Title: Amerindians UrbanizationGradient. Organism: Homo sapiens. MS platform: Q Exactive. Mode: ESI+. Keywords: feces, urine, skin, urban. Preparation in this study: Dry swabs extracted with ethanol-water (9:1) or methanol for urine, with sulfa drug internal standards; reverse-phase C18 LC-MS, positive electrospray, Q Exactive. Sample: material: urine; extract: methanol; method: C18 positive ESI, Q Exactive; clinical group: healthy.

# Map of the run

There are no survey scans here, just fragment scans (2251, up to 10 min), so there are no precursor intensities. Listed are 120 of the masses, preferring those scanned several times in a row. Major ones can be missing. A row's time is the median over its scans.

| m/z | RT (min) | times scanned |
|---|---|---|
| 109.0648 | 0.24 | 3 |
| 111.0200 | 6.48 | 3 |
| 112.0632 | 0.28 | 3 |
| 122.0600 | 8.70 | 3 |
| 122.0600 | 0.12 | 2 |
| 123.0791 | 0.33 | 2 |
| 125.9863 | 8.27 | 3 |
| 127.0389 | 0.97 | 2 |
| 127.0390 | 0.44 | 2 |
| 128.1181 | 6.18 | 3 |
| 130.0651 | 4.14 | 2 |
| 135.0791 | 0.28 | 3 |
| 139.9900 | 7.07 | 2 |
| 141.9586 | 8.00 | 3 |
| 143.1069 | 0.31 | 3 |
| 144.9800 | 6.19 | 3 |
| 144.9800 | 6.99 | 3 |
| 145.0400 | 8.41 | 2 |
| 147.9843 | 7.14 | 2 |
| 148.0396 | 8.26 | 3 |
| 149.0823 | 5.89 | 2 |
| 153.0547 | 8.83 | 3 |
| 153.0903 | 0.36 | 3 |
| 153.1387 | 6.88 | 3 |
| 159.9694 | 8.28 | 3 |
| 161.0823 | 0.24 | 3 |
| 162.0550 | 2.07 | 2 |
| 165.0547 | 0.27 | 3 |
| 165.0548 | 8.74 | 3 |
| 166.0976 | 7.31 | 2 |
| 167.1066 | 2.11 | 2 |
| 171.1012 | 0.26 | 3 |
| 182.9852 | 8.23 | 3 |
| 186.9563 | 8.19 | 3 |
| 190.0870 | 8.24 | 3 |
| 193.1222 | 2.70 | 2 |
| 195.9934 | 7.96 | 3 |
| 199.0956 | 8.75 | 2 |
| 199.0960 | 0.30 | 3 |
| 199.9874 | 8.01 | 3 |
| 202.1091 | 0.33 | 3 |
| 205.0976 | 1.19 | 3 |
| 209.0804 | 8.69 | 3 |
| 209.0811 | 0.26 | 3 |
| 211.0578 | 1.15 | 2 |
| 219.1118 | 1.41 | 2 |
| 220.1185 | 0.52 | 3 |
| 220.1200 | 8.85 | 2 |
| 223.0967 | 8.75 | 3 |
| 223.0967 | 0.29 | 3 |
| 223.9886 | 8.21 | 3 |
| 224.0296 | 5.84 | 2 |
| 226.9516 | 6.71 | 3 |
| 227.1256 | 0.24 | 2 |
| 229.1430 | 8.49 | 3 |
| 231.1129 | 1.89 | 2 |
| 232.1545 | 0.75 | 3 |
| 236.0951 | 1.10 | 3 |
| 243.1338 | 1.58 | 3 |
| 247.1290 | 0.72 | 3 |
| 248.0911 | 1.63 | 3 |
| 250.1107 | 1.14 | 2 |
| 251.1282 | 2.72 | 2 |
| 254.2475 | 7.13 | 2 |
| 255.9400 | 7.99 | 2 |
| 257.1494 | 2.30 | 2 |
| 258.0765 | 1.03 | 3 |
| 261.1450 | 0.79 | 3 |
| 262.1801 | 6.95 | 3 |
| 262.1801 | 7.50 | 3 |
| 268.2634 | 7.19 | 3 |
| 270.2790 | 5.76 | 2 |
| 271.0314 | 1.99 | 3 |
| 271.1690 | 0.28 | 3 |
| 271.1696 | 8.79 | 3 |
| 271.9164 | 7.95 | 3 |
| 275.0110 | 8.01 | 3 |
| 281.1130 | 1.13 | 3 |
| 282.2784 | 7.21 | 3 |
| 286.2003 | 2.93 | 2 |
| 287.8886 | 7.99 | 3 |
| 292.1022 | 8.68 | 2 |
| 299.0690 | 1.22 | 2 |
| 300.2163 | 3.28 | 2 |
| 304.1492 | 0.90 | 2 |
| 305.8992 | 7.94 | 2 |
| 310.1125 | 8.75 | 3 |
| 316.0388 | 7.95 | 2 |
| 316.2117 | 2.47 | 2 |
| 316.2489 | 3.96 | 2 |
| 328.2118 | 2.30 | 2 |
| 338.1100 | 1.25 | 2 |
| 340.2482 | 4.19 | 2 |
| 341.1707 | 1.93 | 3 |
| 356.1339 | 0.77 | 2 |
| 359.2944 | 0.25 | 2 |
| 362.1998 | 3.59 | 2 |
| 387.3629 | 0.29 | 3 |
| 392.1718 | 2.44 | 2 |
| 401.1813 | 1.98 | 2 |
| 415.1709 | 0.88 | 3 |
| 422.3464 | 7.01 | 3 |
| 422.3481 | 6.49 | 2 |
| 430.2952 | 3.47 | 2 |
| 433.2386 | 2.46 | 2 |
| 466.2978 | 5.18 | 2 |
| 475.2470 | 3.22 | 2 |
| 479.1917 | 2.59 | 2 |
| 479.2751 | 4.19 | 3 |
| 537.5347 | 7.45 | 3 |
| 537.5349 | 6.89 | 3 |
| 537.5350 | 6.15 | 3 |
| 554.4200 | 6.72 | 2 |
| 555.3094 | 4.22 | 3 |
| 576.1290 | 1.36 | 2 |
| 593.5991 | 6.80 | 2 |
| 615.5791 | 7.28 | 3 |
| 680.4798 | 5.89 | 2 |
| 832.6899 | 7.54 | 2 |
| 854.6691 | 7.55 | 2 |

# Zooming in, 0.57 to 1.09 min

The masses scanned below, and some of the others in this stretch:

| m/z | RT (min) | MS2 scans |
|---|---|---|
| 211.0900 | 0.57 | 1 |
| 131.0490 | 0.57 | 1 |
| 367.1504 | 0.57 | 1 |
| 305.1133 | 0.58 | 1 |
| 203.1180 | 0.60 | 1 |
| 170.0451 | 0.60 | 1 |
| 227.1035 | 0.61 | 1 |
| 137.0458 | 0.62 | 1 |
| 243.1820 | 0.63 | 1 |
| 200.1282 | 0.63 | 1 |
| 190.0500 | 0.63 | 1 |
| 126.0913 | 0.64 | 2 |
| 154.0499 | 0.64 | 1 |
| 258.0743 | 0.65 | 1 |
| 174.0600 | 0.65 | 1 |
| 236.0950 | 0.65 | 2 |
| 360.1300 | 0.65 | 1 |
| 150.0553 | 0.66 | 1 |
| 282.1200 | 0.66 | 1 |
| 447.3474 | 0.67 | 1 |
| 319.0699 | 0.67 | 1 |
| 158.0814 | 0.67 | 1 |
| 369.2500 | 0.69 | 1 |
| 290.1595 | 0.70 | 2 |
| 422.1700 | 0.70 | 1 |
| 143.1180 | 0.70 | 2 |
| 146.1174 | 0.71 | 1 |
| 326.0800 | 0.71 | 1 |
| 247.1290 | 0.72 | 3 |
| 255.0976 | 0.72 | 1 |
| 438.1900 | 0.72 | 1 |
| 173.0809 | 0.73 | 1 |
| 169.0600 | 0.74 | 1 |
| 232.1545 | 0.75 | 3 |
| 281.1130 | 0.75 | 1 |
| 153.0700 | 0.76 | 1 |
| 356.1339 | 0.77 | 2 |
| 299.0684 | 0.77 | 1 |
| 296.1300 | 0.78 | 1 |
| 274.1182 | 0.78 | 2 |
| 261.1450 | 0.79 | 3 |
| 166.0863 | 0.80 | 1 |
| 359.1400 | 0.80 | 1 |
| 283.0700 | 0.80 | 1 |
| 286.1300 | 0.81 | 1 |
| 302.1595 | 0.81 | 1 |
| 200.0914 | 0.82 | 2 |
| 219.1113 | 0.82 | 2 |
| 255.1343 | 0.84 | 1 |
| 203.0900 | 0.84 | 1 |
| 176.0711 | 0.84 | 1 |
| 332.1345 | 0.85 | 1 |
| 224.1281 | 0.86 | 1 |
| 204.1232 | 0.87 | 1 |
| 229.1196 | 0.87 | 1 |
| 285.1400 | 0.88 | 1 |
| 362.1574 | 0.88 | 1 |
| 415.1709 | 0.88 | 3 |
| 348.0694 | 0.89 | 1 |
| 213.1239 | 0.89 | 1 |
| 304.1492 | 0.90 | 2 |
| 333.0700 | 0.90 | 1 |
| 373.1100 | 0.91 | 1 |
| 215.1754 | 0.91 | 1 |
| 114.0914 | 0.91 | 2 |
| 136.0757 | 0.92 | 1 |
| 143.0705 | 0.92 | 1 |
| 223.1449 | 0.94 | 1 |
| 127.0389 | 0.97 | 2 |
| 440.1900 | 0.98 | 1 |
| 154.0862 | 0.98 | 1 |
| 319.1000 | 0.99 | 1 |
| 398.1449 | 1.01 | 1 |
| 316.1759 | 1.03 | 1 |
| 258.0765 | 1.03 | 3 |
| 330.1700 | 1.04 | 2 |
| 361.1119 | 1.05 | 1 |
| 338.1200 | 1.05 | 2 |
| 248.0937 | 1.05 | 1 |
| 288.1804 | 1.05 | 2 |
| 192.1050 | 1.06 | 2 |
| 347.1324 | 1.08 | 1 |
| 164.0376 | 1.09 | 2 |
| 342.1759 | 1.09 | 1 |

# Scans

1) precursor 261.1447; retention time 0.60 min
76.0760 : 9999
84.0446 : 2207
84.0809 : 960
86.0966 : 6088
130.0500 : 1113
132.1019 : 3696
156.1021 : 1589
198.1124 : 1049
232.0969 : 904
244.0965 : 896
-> Tentatively gamma-Glutamylleucine, CC(C)CC(NC(=O)CCC(N)C(=O)O)C(=O)O or a related isomer (C11H20N2O5, [M+H]+).
Peak assignments:
m/z 76.0760 C3H10NO+
m/z 84.0446 C4H6NO+
m/z 84.0809 C5H10N+
m/z 86.0966 C5H12N+
m/z 130.0500 C5H8NO3+
m/z 132.1019 C6H14NO2+
m/z 156.1021 C8H14NO2+
m/z 198.1124 C10H16NO3+ (CH5NO2 lost)

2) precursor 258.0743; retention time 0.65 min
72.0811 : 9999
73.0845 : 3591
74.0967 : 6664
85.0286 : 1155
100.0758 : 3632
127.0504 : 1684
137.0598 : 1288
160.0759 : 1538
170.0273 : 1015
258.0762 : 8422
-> Fragments with one fitting formula: 127.0504 C5H7N2O2+, 100.0758 C5H10NO+, 85.0286 C4H5O2+, 74.0967 C4H12N+, 72.0811 C4H10N+.

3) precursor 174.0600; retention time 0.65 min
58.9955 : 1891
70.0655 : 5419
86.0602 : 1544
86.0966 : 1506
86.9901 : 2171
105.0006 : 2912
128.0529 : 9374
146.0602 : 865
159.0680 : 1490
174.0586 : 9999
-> Likely formula C7H11NO2S ([M+H]+, ion C7H12NO2S+).
Peak assignments:
m/z 58.9955 C2H3S+
m/z 70.0655 C4H8N+
m/z 86.0602 C4H8NO+ (C3H4OS lost)
m/z 86.0966 C5H12N+ (C2O2S lost)
m/z 86.9901 C3H3OS+ (C4H9NO lost)
m/z 105.0006 C3H5O2S+ (C4H7N lost)
m/z 128.0529 C6H10NS+ (CH2O2 lost)
m/z 174.0586 C7H12NO2S+ precursor

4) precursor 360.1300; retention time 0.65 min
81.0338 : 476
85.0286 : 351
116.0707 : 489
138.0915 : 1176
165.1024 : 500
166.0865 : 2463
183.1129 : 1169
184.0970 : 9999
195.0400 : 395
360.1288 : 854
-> Likely formula C15H21NO9 ([M+H]+, ion C15H22NO9+). Likely class: Organooxygen compounds.
Peak assignments:
m/z 81.0338 C5H5O+
m/z 116.0707 C5H10NO2+
m/z 138.0915 C8H12NO+
m/z 166.0865 C9H12NO2+
m/z 184.0970 C9H14NO3+
m/z 360.1288 C15H22NO9+ precursor

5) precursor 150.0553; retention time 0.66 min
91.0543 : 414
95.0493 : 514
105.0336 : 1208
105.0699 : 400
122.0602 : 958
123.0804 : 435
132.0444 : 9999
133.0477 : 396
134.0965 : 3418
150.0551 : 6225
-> Likely formula C8H7NO2 ([M+H]+, ion C8H8NO2+).
Peak assignments:
m/z 91.0543 C7H7+ (CHNO2 lost)
m/z 95.0493 C6H7O+ (C2HNO lost)
m/z 105.0336 C7H5O+ (CH3NO lost)
m/z 122.0602 C7H8NO+ (CO lost)
m/z 132.0444 C8H6NO+ (H2O lost)
m/z 150.0551 C8H8NO2+ precursor

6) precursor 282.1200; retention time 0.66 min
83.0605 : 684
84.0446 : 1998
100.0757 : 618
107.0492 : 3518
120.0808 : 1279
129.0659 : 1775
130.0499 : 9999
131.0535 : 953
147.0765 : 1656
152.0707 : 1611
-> Likely formula C11H15N5O4 ([M+H]+, ion C11H16N5O4+). A better scan would help confirm this.
Peak assignments:
m/z 83.0605 C4H7N2+
m/z 84.0446 C4H6NO+
m/z 100.0757 C5H10NO+
m/z 107.0492 C7H7O+
m/z 120.0808 C8H10N+
m/z 129.0659 C5H9N2O2+
m/z 130.0499 C5H8NO3+
m/z 147.0765 C5H11N2O3+
m/z 152.0707 C8H10NO2+

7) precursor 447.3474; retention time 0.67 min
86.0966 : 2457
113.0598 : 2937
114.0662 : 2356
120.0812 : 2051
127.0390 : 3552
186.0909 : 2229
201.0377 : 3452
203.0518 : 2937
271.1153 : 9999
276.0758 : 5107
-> Fragments with one fitting formula: 127.0390 C6H7O3+, 120.0812 C8H10N+, 114.0662 C4H8N3O+, 113.0598 C6H9O2+, 86.0966 C5H12N+. Possible markers: 120.0812 (phenylalanine immonium), 86.0966 (leucine or isoleucine immonium).

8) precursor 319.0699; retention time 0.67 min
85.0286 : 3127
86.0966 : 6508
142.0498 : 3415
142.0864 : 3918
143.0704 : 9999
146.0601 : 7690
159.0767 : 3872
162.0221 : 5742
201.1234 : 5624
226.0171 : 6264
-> Formula candidates: C10H15N4O6S+ 0.11. Fragments with one fitting formula: 159.0767 C6H11N2O3+, 143.0704 C7H11O3+, 142.0864 C7H12NO2+, 142.0498 C6H8NO3+, 86.0966 C5H12N+, 85.0286 C4H5O2+. Possible markers: 86.0966 (leucine or isoleucine immonium).

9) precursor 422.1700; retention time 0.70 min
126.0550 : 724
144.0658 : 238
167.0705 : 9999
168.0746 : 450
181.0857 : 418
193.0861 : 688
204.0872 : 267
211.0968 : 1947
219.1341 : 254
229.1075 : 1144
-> Formula candidates: C23H24N3O5+ 0.18. Fragments with one fitting formula: 126.0550 C6H8NO2+.

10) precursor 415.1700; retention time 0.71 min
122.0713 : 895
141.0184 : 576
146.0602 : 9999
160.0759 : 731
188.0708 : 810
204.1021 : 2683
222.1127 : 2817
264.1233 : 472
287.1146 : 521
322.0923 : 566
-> Formula candidates: C18H27N2O9+ 0.70. Under C18H27N2O9+: fragments: 322.0923 C15H16NO7+, 264.1233 C14H18NO4+, 222.1127 C12H16NO3+, 204.1021 C12H14NO2+, 188.0708 C11H10NO2+, 160.0759 C10H10NO+, 146.0602 C9H8NO+, 141.0184 C6H5O4+.

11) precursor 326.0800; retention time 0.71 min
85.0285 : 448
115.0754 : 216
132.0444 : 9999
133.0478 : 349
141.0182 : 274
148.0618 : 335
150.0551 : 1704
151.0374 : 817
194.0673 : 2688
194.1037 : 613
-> No confident match or formula.

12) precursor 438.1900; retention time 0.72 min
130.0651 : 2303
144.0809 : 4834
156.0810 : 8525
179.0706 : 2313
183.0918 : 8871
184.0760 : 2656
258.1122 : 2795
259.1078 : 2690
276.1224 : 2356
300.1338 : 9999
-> Formula candidates: C17H32N3O8S+ 0.11. Fragments with one fitting formula: 156.0810 C11H10N+, 144.0809 C10H10N+, 130.0651 C9H8N+. Possible markers: 130.0651 (indole methylene).

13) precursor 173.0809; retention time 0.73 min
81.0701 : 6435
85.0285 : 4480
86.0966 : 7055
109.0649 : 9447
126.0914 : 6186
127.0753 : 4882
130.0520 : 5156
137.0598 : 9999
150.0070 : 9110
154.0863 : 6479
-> Neutral losses: 2 H2O to 137.0598, CH2O2 to 127.0753, CH2O2 + H2O to 109.0649. Fragments with one fitting formula: 127.0753 C7H11O2+, 109.0649 C7H9O+, 85.0285 C4H5O2+, 81.0701 C6H9+.

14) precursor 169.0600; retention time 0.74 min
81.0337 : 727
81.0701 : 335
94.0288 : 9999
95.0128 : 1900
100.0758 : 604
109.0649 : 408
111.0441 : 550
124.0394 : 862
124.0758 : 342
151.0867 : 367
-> Likely formula C7H8N2O3 ([M+H]+, ion C7H9N2O3+).
Peak assignments:
m/z 81.0337 C5H5O+ (C2H4N2O2 lost)
m/z 94.0288 C5H4NO+ (C2H5NO2 lost)
m/z 95.0128 C5H3O2+ (C2H6N2O lost)
m/z 111.0441 C6H7O2+ (CH2N2O lost)
m/z 124.0394 C6H6NO2+ (CH3NO lost)

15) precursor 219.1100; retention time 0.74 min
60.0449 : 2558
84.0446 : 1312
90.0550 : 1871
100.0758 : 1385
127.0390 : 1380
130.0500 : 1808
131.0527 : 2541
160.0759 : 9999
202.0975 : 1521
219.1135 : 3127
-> Tentative composition C10H16N2NaO2+. This ion alone may not settle the call.
Peak assignments:
m/z 60.0449 C2H6NO+
m/z 84.0446 C4H6NO+
m/z 90.0550 C3H8NO2+
m/z 100.0758 C5H10NO+
m/z 130.0500 C6H7N2Na+•
m/z 160.0759 C10H10NO+

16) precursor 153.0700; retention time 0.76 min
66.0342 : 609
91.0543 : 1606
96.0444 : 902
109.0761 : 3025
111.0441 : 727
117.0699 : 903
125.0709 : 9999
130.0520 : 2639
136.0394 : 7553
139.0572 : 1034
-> Not annotated.

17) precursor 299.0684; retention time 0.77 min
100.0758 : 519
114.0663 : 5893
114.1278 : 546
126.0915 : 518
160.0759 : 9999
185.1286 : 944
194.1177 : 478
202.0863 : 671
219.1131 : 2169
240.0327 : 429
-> Fragments with one fitting formula: 126.0915 C7H12NO+, 100.0758 C5H10NO+.

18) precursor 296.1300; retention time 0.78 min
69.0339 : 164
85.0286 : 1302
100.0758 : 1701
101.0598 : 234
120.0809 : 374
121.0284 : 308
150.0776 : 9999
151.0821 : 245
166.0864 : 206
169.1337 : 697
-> Fragments with one fitting formula: 150.0776 C6H8N5+, 100.0758 C5H10NO+, 85.0286 C4H5O2+.

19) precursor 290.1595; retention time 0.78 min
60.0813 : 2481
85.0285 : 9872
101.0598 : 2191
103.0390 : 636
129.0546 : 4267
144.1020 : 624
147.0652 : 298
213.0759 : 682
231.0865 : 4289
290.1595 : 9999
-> A weak lead: CAR 6:1;O2, C13H23NO6, [M+H]+.
Peak assignments:
m/z 60.0813 C3H10N+
m/z 85.0285 C4H5O2+
m/z 101.0598 C5H9O2+
m/z 103.0390 C4H7O3+
m/z 129.0546 C6H9O3+
m/z 144.1020 C7H14NO2+
m/z 213.0759 C10H13O5+
m/z 231.0865 C10H15O6+ (C3H9N lost)
m/z 290.1595 C13H24NO6+ precursor

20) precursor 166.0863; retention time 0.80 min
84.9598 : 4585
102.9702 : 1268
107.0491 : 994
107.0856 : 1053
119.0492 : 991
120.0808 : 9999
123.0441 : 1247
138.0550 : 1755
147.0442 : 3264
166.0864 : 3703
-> Likely formula C9H11NO2 ([M+H]+, ion C9H12NO2+).
Peak assignments:
m/z 107.0491 C7H7O+ (C2H5NO lost)
m/z 107.0856 C8H11+ (CHNO2 lost)
m/z 119.0492 C8H7O+ (CH5NO lost)
m/z 120.0808 C8H10N+ (CH2O2 lost)
m/z 123.0441 C7H7O2+ (C2H5N lost)
m/z 138.0550 C7H8NO2+ (C2H4 lost)
m/z 166.0864 C9H12NO2+ precursor
Ranked candidates for C9H11NO2 [M+H]+:
Phenylalanine, NC(Cc1ccccc1)C(=O)O: 0.34
2,3,6,7-tetrahydro-1H-indole-2-carboxylic acid, O=C(O)C1CC2=C(CCC=C2)N1: 0.10
4,5-bis(ethenyl)-2,3-dihydro-1H-pyrrole-2-carboxylic acid, C=CC1=C(C=C)NC(C(=O)O)C1: 0.03
not listed: 0.53

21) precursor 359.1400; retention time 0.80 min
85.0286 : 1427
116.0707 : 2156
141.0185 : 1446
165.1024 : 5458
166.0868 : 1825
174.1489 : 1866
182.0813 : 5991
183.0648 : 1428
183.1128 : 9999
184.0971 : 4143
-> Fragments with one fitting formula: 166.0868 C9H12NO2+, 165.1024 C9H13N2O+, 116.0707 C5H10NO2+, 85.0286 C4H5O2+.

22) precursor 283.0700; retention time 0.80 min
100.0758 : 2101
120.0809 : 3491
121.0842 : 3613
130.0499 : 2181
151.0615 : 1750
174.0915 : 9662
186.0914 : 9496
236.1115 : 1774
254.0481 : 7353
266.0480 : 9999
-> Fragments with one fitting formula: 151.0615 C6H7N4O+, 130.0499 C5H8NO3+, 120.0809 C8H10N+, 100.0758 C5H10NO+. Possible markers: 120.0809 (phenylalanine immonium).

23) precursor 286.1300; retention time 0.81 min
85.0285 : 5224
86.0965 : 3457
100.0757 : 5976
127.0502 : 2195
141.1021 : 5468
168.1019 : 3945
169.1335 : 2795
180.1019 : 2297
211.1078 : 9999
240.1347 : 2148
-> Fragments with one fitting formula: 127.0502 C5H7N2O2+, 100.0757 C5H10NO+, 86.0965 C5H12N+, 85.0285 C4H5O2+. Possible markers: 86.0965 (leucine or isoleucine immonium).

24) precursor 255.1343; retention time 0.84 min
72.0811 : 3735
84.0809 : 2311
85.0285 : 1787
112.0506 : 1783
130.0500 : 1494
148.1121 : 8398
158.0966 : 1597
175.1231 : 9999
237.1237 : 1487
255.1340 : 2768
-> [M+H]+ of C12H18N2O4; best candidate, uncertain: pyrraline, NC(CCCCn1c(C=O)ccc1CO)C(=O)O.
Peak assignments:
m/z 72.0811 C4H10N+
m/z 84.0809 C5H10N+
m/z 85.0285 C4H5O2+
m/z 130.0500 C5H8NO3+
m/z 148.1121 C10H14N+
m/z 158.0966 C11H12N+
m/z 175.1231 C11H15N2+ (CH4O4 lost)
m/z 237.1237 C12H17N2O3+ (H2O lost)
m/z 255.1340 C12H19N2O4+ precursor
Ranked candidates for C12H18N2O4 [M+H]+:
pyrraline, NC(CCCCn1c(C=O)ccc1CO)C(=O)O: 0.65
NC(CCCCc1cc(CO)[nH]c1C=O)C(=O)O: 0.04
not listed: 0.31

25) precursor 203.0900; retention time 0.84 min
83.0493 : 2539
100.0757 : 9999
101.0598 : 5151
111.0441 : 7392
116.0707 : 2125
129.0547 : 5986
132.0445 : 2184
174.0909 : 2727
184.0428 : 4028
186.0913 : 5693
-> Fragments with one fitting formula: 129.0547 C6H9O3+, 111.0441 C6H7O2+, 101.0598 C5H9O2+, 100.0757 C5H10NO+, 83.0493 C5H7O+.

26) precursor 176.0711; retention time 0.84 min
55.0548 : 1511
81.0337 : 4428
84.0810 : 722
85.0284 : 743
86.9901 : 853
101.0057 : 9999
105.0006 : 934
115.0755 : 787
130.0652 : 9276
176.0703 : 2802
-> Likely formula C10H9NO2 ([M+H]+, ion C10H10NO2+). Likely class: Indoles and derivatives.
Peak assignments:
m/z 55.0548 C4H7+
m/z 81.0337 C5H5O+ (C5H5NO lost)
m/z 85.0284 C4H5O2+ (C6H5N lost)
m/z 130.0652 C9H8N+ (CH2O2 lost)
m/z 176.0703 C10H10NO2+ precursor
Ranked candidates for C10H9NO2 [M+H]+:
Indole-3-acetic acid, O=C(O)Cc1c[nH]c2ccccc12: 0.36
1H-indol-3-ylmethyl formate, O=COCc1c[nH]c2ccccc12: 0.04
not listed: 0.60

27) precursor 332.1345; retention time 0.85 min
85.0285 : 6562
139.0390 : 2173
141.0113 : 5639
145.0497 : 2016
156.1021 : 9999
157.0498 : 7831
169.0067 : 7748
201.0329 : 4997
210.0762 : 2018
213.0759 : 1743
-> Tentative composition C14H22NO8+.
Peak assignments:
m/z 85.0285 C4H5O2+
m/z 139.0390 C7H7O3+
m/z 145.0497 C6H9O4+
m/z 156.1021 C8H14NO2+
m/z 157.0498 C7H9O4+
m/z 210.0762 C10H12NO4+
m/z 213.0759 C10H13O5+

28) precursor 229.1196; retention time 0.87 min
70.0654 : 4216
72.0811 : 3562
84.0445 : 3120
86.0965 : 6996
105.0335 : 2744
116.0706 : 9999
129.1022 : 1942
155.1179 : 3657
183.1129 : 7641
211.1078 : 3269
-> Likely formula C10H16N2O4 ([M+H]+, ion C10H17N2O4+).
Peak assignments:
m/z 70.0654 C4H8N+
m/z 72.0811 C4H10N+
m/z 84.0445 C4H6NO+
m/z 86.0965 C5H12N+
m/z 105.0335 C7H5O+
m/z 116.0706 C5H10NO2+
m/z 129.1022 C6H13N2O+
m/z 155.1179 C8H15N2O+ (C2H2O3 lost)
m/z 183.1129 C9H15N2O2+ (CH2O2 lost)
m/z 211.1078 C10H15N2O3+ (H2O lost)
Ranked candidates for C10H16N2O4 [M+H]+:
Pyroglutamylvaline, CC(C)C(NC(=O)C1CCC(=O)N1)C(=O)O: 0.23
Hydroxyprolyl-Proline, O=C(O)C1CCCN1C(=O)C1CC(O)CN1: 0.03
CC(C)C(N)C(=O)N1C(=O)CCC1C(=O)O: 0.03
not listed: 0.71

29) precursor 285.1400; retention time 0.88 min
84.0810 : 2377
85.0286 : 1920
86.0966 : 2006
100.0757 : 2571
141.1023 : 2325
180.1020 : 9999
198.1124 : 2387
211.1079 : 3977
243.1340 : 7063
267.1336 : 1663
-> Fragments with one fitting formula: 141.1023 C7H13N2O+, 86.0966 C5H12N+, 85.0286 C4H5O2+, 84.0810 C5H10N+. Possible markers: 86.0966 (leucine or isoleucine immonium), 84.0810 (lysine or pipecolate immonium).

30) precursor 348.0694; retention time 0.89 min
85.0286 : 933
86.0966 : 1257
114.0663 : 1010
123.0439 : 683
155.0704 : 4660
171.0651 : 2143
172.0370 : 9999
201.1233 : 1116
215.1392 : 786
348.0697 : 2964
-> Likely formula C14H15NO8 ([M+Na]+, ion C14H15NNaO8+).
Peak assignments:
m/z 85.0286 C4H5O2+
m/z 123.0439 C7H7O2+
m/z 155.0704 C8H11O3+
m/z 171.0651 C8H11O4+
m/z 172.0370 C8H7NNaO2+
m/z 348.0697 C14H15NNaO8+ precursor

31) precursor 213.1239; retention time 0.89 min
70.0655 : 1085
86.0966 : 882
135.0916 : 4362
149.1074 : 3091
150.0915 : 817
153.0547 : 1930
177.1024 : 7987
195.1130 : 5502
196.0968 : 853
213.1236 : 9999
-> Likely formula C10H16N2O3 ([M+H]+, ion C10H17N2O3+). A better scan would help confirm this.
Peak assignments:
m/z 70.0655 C4H8N+
m/z 86.0966 C5H12N+
m/z 135.0916 C8H11N2+ (C2H6O3 lost)
m/z 149.1074 C9H13N2+ (CH2O2 + H2O lost)
m/z 150.0915 C9H12NO+ (CH5NO2 lost)
m/z 153.0547 C8H9O3+ (C2H8N2 lost)
m/z 177.1024 C10H13N2O+ (2 H2O lost)
m/z 195.1130 C10H15N2O2+ (H2O lost)
m/z 196.0968 C10H14NO3+ (NH3 lost)
m/z 213.1236 C10H17N2O3+ precursor

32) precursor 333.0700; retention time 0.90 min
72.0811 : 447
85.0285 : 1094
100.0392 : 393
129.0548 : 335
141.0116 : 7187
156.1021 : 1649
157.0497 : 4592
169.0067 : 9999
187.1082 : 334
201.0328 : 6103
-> Fragments with one fitting formula: 85.0285 C4H5O2+.

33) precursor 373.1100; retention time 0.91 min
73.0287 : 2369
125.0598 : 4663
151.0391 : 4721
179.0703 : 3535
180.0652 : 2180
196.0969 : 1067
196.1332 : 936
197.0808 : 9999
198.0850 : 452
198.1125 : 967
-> Formula candidates: C12H25N2O7S2+ 0.22. Fragments with one fitting formula: 125.0598 C7H9O2+, 73.0287 C3H5O2+.

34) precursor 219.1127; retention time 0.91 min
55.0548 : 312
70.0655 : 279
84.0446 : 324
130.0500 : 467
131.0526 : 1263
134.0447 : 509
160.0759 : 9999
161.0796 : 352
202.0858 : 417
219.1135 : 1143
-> [M+H]+ of C12H14N2O2; probably N-Acetylserotonin, CC(=O)NCCc1c[nH]c2ccc(O)cc12 or a near isomer. Likely class: Indoles and derivatives.
Peak assignments:
m/z 160.0759 C10H10NO+ (C2H5NO lost)
m/z 202.0858 C12H12NO2+ (NH3 lost)
m/z 219.1135 C12H15N2O2+ precursor
Ranked candidates for C12H14N2O2 [M+H]+:
N-Acetylserotonin, CC(=O)NCCc1c[nH]c2ccc(O)cc12: 0.34
not listed: 0.66

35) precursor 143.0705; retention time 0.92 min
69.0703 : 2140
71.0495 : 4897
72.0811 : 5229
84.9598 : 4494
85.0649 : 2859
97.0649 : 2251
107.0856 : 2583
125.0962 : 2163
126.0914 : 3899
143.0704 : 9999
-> Neutral losses: CH2O2 to 97.0649, C2H2O3 to 69.0703. Fragments with one fitting formula: 97.0649 C6H9O+, 85.0649 C5H9O+, 71.0495 C4H7O+, 69.0703 C5H9+.

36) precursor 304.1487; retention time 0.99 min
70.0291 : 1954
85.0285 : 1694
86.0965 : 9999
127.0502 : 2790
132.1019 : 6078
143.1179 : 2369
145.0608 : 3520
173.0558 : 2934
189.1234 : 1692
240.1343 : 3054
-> Likely formula C12H21N3O6 ([M+H]+, ion C12H22N3O6+).
Peak assignments:
m/z 70.0291 C3H4NO+
m/z 85.0285 C4H5O2+
m/z 86.0965 C5H12N+
m/z 127.0502 C5H7N2O2+
m/z 132.1019 C6H14NO2+
m/z 143.1179 C7H15N2O+
m/z 145.0608 C5H9N2O3+
m/z 173.0558 C6H9N2O4+
m/z 189.1234 C8H17N2O3+
m/z 240.1343 C11H18N3O3+ (CH2O2 + H2O lost)
Ranked candidates for C12H21N3O6 [M+H]+:
Asp-Gly-Leu, CC(C)CC(NC(=O)CNC(=O)C(N)CC(=O)O)C(=O)O: 0.16
Asp-Gly-Ile, CCC(C)C(NC(=O)CNC(=O)C(N)CC(=O)O)C(=O)O: 0.09
not listed: 0.75

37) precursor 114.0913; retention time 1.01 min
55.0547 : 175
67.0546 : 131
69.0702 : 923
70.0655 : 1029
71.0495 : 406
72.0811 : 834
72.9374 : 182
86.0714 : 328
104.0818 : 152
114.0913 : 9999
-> The ion is C6H12NO+.
Peak assignments:
m/z 55.0547 C4H7+ (C2H5NO lost)
m/z 67.0546 C5H7+ (CH5NO lost)
m/z 69.0702 C5H9+ (CH3NO lost)
m/z 70.0655 C4H8N+ (C2H4O lost)
m/z 71.0495 C4H7O+ (C2H5N lost)
m/z 72.0811 C4H10N+ (C2H2O lost)
m/z 114.0913 C6H12NO+ precursor

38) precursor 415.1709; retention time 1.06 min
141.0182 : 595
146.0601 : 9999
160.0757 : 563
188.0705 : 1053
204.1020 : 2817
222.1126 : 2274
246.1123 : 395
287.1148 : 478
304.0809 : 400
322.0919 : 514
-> Formula candidates: C18H27N2O9+ 0.70. Under C18H27N2O9+: fragments: 322.0919 C15H16NO7+, 304.0809 C15H14NO6+, 222.1126 C12H16NO3+, 204.1020 C12H14NO2+, 188.0705 C11H10NO2+, 160.0757 C10H10NO+, 146.0601 C9H8NO+, 141.0182 C6H5O4+.

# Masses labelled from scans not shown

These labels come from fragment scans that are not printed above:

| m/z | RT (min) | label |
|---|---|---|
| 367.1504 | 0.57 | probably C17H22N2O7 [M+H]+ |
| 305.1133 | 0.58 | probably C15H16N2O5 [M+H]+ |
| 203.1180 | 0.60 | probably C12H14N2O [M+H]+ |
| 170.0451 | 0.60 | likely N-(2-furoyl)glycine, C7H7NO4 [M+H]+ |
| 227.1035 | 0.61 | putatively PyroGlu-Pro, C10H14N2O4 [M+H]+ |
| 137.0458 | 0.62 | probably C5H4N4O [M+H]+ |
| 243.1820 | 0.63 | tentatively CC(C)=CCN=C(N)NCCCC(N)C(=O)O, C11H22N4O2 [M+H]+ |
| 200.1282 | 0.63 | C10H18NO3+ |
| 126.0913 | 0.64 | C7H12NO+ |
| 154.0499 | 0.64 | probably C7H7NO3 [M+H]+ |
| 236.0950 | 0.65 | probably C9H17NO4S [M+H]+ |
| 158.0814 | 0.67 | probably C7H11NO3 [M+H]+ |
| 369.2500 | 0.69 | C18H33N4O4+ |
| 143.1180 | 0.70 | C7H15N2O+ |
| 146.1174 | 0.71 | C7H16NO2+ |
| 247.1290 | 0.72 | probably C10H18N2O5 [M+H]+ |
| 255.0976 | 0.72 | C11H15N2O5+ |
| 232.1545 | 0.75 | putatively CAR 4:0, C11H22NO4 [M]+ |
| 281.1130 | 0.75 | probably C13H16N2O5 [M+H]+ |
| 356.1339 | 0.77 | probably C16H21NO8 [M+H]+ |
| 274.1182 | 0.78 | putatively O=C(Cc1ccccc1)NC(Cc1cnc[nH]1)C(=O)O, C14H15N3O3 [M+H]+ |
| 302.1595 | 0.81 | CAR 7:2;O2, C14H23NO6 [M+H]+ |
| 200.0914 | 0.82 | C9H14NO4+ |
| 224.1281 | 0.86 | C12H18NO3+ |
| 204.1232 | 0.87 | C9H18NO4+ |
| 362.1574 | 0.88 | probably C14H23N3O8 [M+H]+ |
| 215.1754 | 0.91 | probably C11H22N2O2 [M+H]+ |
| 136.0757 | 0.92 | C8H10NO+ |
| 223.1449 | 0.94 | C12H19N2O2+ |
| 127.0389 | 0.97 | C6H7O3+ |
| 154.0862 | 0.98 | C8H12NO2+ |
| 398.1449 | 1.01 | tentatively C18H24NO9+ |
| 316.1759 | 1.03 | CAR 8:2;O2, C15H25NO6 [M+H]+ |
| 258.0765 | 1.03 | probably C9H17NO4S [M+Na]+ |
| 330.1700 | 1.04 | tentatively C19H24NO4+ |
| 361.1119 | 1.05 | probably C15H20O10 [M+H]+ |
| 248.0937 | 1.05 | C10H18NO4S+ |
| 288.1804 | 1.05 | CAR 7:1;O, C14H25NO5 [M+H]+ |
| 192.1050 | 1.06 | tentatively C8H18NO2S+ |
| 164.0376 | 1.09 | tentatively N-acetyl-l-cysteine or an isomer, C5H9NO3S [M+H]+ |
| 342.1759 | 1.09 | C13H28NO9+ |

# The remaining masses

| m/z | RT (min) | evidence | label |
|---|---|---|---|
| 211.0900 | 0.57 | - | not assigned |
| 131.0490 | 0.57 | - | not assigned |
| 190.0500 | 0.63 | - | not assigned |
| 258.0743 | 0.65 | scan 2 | not assigned |
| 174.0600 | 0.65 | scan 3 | probably C7H11NO2S [M+H]+ |
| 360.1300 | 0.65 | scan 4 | probably C15H21NO9 [M+H]+ |
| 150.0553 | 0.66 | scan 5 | probably C8H7NO2 [M+H]+ |
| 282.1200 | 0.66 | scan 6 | probably C11H15N5O4 [M+H]+ |
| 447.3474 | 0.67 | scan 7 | not assigned |
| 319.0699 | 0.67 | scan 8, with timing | probably [M+K]+ of the molecule that gives 281.1130 (C13H16N2O5) |
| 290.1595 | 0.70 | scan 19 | tentatively CAR 6:1;O2, C13H23NO6 [M+H]+ |
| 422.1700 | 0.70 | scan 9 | not assigned |
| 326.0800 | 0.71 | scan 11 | not assigned |
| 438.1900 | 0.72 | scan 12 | not assigned |
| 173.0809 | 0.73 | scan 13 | not assigned |
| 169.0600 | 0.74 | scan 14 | probably C7H8N2O3 [M+H]+ |
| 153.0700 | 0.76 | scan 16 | not assigned |
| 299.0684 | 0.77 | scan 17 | not assigned |
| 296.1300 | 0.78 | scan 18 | not assigned |
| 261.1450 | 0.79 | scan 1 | tentatively gamma-Glutamylleucine or an isomer, C11H20N2O5 [M+H]+ |
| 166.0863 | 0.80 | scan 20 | probably C9H11NO2 [M+H]+ |
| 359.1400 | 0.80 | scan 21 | not assigned |
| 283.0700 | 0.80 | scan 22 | not assigned |
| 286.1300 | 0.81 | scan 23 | not assigned |
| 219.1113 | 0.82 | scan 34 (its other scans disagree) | likely N-Acetylserotonin or an isomer, C12H14N2O2 [M+H]+ |
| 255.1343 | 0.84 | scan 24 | tentatively pyrraline, C12H18N2O4 [M+H]+ |
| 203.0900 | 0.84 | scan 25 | not assigned |
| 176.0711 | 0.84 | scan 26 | probably C10H9NO2 [M+H]+ |
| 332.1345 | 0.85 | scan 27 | tentatively C14H22NO8+ |
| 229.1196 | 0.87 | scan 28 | probably C10H16N2O4 [M+H]+ |
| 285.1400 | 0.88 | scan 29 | not assigned |
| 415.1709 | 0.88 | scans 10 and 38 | not assigned |
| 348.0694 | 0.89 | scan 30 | probably C14H15NO8 [M+Na]+ |
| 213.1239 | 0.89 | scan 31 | probably C10H16N2O3 [M+H]+ |
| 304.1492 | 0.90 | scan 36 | probably C12H21N3O6 [M+H]+ |
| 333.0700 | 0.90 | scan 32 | not assigned |
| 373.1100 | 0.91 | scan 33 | not assigned |
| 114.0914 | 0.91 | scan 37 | C6H12NO+ |
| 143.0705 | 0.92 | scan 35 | not assigned |
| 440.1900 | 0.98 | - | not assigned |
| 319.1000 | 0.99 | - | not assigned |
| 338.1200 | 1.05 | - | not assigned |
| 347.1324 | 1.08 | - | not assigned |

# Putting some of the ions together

- At 0.75 min, 2 masses probably come from one molecule, C13H16N2O5: 281.1130 [M+H]+ and 319.0699 [M+K]+.